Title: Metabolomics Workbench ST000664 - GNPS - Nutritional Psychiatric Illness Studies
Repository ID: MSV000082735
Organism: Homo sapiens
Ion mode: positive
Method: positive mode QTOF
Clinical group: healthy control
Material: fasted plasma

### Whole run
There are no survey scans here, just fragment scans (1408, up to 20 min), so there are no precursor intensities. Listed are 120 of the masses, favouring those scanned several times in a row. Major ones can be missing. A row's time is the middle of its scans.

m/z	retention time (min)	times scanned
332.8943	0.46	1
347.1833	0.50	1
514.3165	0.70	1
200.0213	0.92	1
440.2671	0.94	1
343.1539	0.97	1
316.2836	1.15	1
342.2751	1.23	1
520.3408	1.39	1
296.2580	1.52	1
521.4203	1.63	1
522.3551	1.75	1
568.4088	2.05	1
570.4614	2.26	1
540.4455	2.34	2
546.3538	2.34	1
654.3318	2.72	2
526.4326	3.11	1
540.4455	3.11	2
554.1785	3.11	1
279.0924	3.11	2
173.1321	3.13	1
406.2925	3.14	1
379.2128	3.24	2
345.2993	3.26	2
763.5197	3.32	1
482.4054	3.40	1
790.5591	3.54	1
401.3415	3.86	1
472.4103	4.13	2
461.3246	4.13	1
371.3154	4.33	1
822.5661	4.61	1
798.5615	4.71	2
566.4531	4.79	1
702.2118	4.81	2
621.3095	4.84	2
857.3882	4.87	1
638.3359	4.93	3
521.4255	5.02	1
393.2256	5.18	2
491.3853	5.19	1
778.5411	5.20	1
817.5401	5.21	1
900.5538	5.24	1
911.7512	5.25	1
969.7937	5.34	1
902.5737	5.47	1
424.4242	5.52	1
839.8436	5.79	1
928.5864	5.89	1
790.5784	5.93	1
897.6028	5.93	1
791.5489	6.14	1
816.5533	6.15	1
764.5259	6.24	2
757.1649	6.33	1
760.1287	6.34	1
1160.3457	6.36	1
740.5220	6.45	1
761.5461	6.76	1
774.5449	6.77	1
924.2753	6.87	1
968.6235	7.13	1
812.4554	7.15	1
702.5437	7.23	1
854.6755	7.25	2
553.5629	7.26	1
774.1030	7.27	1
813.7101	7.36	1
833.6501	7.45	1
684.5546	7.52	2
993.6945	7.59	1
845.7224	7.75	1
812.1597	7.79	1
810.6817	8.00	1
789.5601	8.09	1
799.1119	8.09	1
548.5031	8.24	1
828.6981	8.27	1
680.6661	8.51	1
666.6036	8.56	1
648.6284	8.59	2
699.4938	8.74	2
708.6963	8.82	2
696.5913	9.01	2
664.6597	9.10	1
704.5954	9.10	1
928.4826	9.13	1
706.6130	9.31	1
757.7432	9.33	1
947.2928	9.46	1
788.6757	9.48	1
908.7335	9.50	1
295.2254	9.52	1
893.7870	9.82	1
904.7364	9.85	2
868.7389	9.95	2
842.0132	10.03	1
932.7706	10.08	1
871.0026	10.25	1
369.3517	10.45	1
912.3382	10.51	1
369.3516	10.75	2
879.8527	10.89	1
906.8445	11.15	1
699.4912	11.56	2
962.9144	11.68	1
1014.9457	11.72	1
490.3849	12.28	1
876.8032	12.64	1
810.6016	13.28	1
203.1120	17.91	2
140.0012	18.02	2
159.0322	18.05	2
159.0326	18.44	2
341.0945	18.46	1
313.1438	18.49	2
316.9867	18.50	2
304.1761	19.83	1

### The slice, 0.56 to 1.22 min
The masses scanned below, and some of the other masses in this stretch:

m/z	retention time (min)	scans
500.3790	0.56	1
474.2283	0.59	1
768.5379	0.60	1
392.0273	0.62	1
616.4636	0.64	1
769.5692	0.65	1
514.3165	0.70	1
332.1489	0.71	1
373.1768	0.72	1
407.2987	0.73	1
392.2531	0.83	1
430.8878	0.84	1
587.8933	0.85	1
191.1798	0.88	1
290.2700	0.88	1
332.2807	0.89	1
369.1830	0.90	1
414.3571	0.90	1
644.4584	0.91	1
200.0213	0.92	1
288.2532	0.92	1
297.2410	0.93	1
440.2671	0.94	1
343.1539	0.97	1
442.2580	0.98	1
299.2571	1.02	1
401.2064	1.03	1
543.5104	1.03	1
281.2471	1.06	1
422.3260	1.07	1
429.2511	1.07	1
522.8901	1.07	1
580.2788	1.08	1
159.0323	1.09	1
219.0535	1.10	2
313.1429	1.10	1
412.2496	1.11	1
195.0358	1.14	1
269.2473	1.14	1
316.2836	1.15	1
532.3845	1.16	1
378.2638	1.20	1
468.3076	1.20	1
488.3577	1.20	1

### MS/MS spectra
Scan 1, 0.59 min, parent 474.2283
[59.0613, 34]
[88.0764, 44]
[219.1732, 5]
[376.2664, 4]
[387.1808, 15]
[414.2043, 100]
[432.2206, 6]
Small ions: 88.0764 C4H10NO+, 59.0613 C2H7N2+.

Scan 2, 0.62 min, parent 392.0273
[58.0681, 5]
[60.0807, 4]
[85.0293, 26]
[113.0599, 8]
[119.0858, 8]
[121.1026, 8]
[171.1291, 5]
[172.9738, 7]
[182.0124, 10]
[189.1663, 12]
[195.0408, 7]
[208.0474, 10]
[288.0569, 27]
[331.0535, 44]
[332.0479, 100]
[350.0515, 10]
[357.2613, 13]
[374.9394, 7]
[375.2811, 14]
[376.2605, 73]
Small ions: 119.0858 C9H11+, 85.0293 C4H5O2+. Possible markers: 85.0293 (the acylcarnitine marker).

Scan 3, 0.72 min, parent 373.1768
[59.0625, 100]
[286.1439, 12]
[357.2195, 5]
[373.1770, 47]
Tentative composition C20H25N2O5+. This ion alone may not settle the call. Much of the strong signal is not assigned to this ion.

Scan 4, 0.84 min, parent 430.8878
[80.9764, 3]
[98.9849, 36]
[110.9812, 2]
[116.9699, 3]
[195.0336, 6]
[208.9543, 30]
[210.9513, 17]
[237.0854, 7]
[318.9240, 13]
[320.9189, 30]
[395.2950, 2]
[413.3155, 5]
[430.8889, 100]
Reads as inorganic or metal-containing ion.

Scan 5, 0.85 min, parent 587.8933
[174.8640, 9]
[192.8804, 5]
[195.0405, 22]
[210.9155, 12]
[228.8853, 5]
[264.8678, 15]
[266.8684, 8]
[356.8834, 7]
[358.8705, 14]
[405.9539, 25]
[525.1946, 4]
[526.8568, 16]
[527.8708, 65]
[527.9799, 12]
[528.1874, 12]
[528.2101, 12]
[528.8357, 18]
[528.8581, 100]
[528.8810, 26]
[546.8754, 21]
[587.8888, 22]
Reads as inorganic or metal-containing ion.

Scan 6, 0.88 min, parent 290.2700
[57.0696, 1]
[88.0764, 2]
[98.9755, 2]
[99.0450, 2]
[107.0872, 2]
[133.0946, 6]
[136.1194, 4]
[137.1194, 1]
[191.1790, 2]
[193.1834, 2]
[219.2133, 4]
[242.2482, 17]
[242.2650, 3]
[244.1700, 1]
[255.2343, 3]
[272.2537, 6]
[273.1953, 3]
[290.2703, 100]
Neutral losses: H2O + NH3 to 255.2343. Small ions: 88.0764 C4H10NO+, 57.0696 C4H9+.

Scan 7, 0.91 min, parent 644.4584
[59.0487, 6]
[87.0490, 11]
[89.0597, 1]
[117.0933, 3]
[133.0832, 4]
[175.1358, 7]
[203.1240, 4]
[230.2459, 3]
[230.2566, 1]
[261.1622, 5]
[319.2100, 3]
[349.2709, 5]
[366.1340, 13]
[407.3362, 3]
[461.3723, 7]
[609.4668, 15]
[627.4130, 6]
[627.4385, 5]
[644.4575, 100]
Small ions: 89.0597 C4H9O2+, 59.0487 C3H7O+.

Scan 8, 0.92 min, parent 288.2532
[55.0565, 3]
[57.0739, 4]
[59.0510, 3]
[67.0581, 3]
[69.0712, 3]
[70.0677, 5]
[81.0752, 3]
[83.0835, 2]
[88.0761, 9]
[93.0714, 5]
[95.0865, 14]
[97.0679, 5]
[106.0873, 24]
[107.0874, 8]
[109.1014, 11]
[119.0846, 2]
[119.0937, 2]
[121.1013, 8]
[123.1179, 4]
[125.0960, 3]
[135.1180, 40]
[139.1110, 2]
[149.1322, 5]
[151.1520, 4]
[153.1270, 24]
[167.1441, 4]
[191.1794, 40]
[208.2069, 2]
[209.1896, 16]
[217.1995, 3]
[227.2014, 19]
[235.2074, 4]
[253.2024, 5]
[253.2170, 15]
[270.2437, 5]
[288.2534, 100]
Ion formula C16H34NO3+; adduct and structure open. Likely class: Fatty Acyls.
Assigned peaks: 288.2534 C16H34NO3+ precursor | 270.2437 C16H32NO2+ loss of H2O | 253.2170 C16H29O2+ loss of H2O + NH3 | 235.2074 C16H27O+ loss of 2 H2O + NH3 | 227.2014 C14H27O2+ loss of C2H7NO | 209.1896 C14H25O+ | 208.2069 C14H26N+ | 191.1794 C14H23+ | 153.1270 C10H17O+ | 149.1322 C11H17+ | 139.1110 C9H15O+ | 135.1180 C10H15+ | 125.0960 C8H13O+ | 123.1179 C9H15+ | 121.1013 C9H13+ | 109.1014 C8H13+ | 106.0873 C4H12NO2+ loss of C12H22O | 95.0865 C7H11+ | 88.0761 C4H10NO+

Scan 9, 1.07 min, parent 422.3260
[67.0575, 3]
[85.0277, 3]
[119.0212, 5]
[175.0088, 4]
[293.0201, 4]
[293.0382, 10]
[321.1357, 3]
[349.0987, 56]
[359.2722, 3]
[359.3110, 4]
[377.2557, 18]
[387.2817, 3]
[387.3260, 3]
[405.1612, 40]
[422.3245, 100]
Tentative composition C25H44NO4+. A better scan would help confirm this.

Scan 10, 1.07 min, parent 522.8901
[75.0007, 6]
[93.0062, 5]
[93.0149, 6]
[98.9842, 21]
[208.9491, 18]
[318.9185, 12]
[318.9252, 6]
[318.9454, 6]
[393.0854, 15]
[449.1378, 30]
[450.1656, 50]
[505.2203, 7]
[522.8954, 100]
Reads as inorganic or metal-containing ion. A better scan would help confirm this.

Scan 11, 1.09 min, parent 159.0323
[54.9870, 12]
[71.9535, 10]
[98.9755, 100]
Reads as inorganic or metal-containing ion.

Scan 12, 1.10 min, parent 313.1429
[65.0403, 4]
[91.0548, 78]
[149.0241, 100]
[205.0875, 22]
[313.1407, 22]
Likely Benzyl butyl phthalate, CCCCOC(=O)c1ccccc1C(=O)OCc1ccccc1 or a close isomer (C19H20O4, [M+H]+). Likely class: Benzene and substituted derivatives.
Assigned peaks: 313.1407 C19H21O4+ precursor | 205.0875 C12H13O3+ loss of C7H8O | 149.0241 C8H5O3+ loss of C11H16O | 91.0548 C7H7+
Chance of each structure for C19H20O4 [M+H]+: Benzyl butyl phthalate, CCCCOC(=O)c1ccccc1C(=O)OCc1ccccc1 (0.46) | something else (0.54)

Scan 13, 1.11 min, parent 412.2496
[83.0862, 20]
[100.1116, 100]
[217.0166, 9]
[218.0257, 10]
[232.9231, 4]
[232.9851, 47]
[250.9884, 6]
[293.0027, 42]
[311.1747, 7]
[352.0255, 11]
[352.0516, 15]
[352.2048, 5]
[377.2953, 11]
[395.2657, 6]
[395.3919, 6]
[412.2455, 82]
Small ions: 100.1116 C6H14N+, 83.0862 C6H11+.

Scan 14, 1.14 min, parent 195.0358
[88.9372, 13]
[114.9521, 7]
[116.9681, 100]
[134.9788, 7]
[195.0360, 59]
Reads as inorganic or metal-containing ion.

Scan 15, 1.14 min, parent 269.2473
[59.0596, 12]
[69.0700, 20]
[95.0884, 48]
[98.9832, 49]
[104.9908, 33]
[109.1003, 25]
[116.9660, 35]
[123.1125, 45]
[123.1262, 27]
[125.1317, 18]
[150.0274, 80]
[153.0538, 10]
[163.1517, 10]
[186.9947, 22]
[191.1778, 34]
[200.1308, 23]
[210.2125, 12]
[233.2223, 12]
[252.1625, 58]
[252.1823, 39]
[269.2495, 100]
Tentative composition C17H33O2+. A better scan would help confirm this. Much of the strong signal is not assigned to this ion.

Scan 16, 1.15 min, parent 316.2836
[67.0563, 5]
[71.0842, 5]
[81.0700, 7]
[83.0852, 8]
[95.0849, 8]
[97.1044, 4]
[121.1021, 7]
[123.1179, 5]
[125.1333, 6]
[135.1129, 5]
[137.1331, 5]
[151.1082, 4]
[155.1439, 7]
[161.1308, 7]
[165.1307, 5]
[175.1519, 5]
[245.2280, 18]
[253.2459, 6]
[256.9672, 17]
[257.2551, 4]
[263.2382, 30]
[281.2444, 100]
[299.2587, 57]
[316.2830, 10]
Ion C18H38NO3+, likely [M+NH4]+ of C18H34O3; structure open.

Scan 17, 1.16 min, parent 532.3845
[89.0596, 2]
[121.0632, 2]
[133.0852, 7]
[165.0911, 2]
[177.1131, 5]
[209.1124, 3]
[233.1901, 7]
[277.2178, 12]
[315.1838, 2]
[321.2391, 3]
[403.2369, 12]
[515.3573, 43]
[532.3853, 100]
[M+NH4]+ of C28H50O8; best candidate, uncertain: CC(C)(C)CC(C)(C)c1ccc(OCCOCCOCCOCCOCCOCCOCCO)cc1. Likely class: Benzene and substituted derivatives. A better scan would help confirm this.
Assigned peaks: 532.3853 C28H54NO8+ precursor | 515.3573 C28H51O8+ loss of NH3 | 277.2178 C18H29O2+ | 233.1901 C16H25O+ | 165.0911 C10H13O2+
Chance of each structure for C28H50O8 [M+NH4]+: CC(C)(C)CC(C)(C)c1ccc(OCCOCCOCCOCCOCCOCCOCCO)cc1 (0.64) | CCCCCC(C)(C)c1ccc(OCCOCCOCCOCCOCCOCCOCCO)cc1 (0.04) | something else (0.32)

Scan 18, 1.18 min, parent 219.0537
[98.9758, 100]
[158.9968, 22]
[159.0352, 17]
Reads as metal adduct ion.

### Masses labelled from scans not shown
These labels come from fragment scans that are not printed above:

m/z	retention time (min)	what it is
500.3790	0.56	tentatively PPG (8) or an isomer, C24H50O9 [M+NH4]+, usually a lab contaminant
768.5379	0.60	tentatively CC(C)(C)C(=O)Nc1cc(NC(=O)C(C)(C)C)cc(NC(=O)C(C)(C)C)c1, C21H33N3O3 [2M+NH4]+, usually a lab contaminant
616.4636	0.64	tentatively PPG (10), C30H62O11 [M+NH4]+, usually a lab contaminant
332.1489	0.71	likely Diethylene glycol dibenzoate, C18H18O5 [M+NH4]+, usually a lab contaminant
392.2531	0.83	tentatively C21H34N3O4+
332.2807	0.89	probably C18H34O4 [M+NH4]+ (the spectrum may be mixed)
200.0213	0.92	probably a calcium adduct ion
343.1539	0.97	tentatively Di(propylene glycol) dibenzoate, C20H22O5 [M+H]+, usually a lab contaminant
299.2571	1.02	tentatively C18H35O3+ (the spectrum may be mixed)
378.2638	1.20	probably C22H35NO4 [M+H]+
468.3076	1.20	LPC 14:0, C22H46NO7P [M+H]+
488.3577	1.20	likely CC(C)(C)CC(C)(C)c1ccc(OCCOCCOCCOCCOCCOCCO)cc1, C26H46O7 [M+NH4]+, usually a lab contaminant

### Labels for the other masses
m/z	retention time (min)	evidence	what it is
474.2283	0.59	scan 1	unlabelled
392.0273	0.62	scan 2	unlabelled
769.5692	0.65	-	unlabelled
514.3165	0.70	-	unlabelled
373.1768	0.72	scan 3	tentatively C20H25N2O5+ (the spectrum may be mixed)
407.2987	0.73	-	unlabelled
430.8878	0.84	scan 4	probably an inorganic or metal-containing ion
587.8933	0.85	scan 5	probably an inorganic or metal-containing ion
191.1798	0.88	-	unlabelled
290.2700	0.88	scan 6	unlabelled
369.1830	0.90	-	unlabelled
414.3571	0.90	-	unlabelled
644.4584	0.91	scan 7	unlabelled
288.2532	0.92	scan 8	C16H34NO3+
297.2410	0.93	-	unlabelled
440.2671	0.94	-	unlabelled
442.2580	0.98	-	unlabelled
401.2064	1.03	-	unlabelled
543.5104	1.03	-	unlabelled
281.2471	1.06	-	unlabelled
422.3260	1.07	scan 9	tentatively C25H44NO4+
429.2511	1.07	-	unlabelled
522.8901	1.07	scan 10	probably an inorganic or metal-containing ion
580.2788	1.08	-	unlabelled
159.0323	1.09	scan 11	probably an inorganic or metal-containing ion
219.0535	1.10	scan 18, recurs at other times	probably a metal adduct ion (perhaps background, or a peak's tail)
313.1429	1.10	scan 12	likely Benzyl butyl phthalate or an isomer, C19H20O4 [M+H]+, usually a lab contaminant
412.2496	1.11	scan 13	unlabelled
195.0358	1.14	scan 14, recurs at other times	probably an inorganic or metal-containing ion (perhaps background, or a peak's tail)
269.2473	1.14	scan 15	tentatively C17H33O2+ (the spectrum may be mixed)
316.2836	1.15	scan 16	probably C18H34O3 [M+NH4]+
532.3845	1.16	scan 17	tentatively CC(C)(C)CC(C)(C)c1ccc(OCCOCCOCCOCCOCCOCCOCCO)cc1, C28H50O8 [M+NH4]+, usually a lab contaminant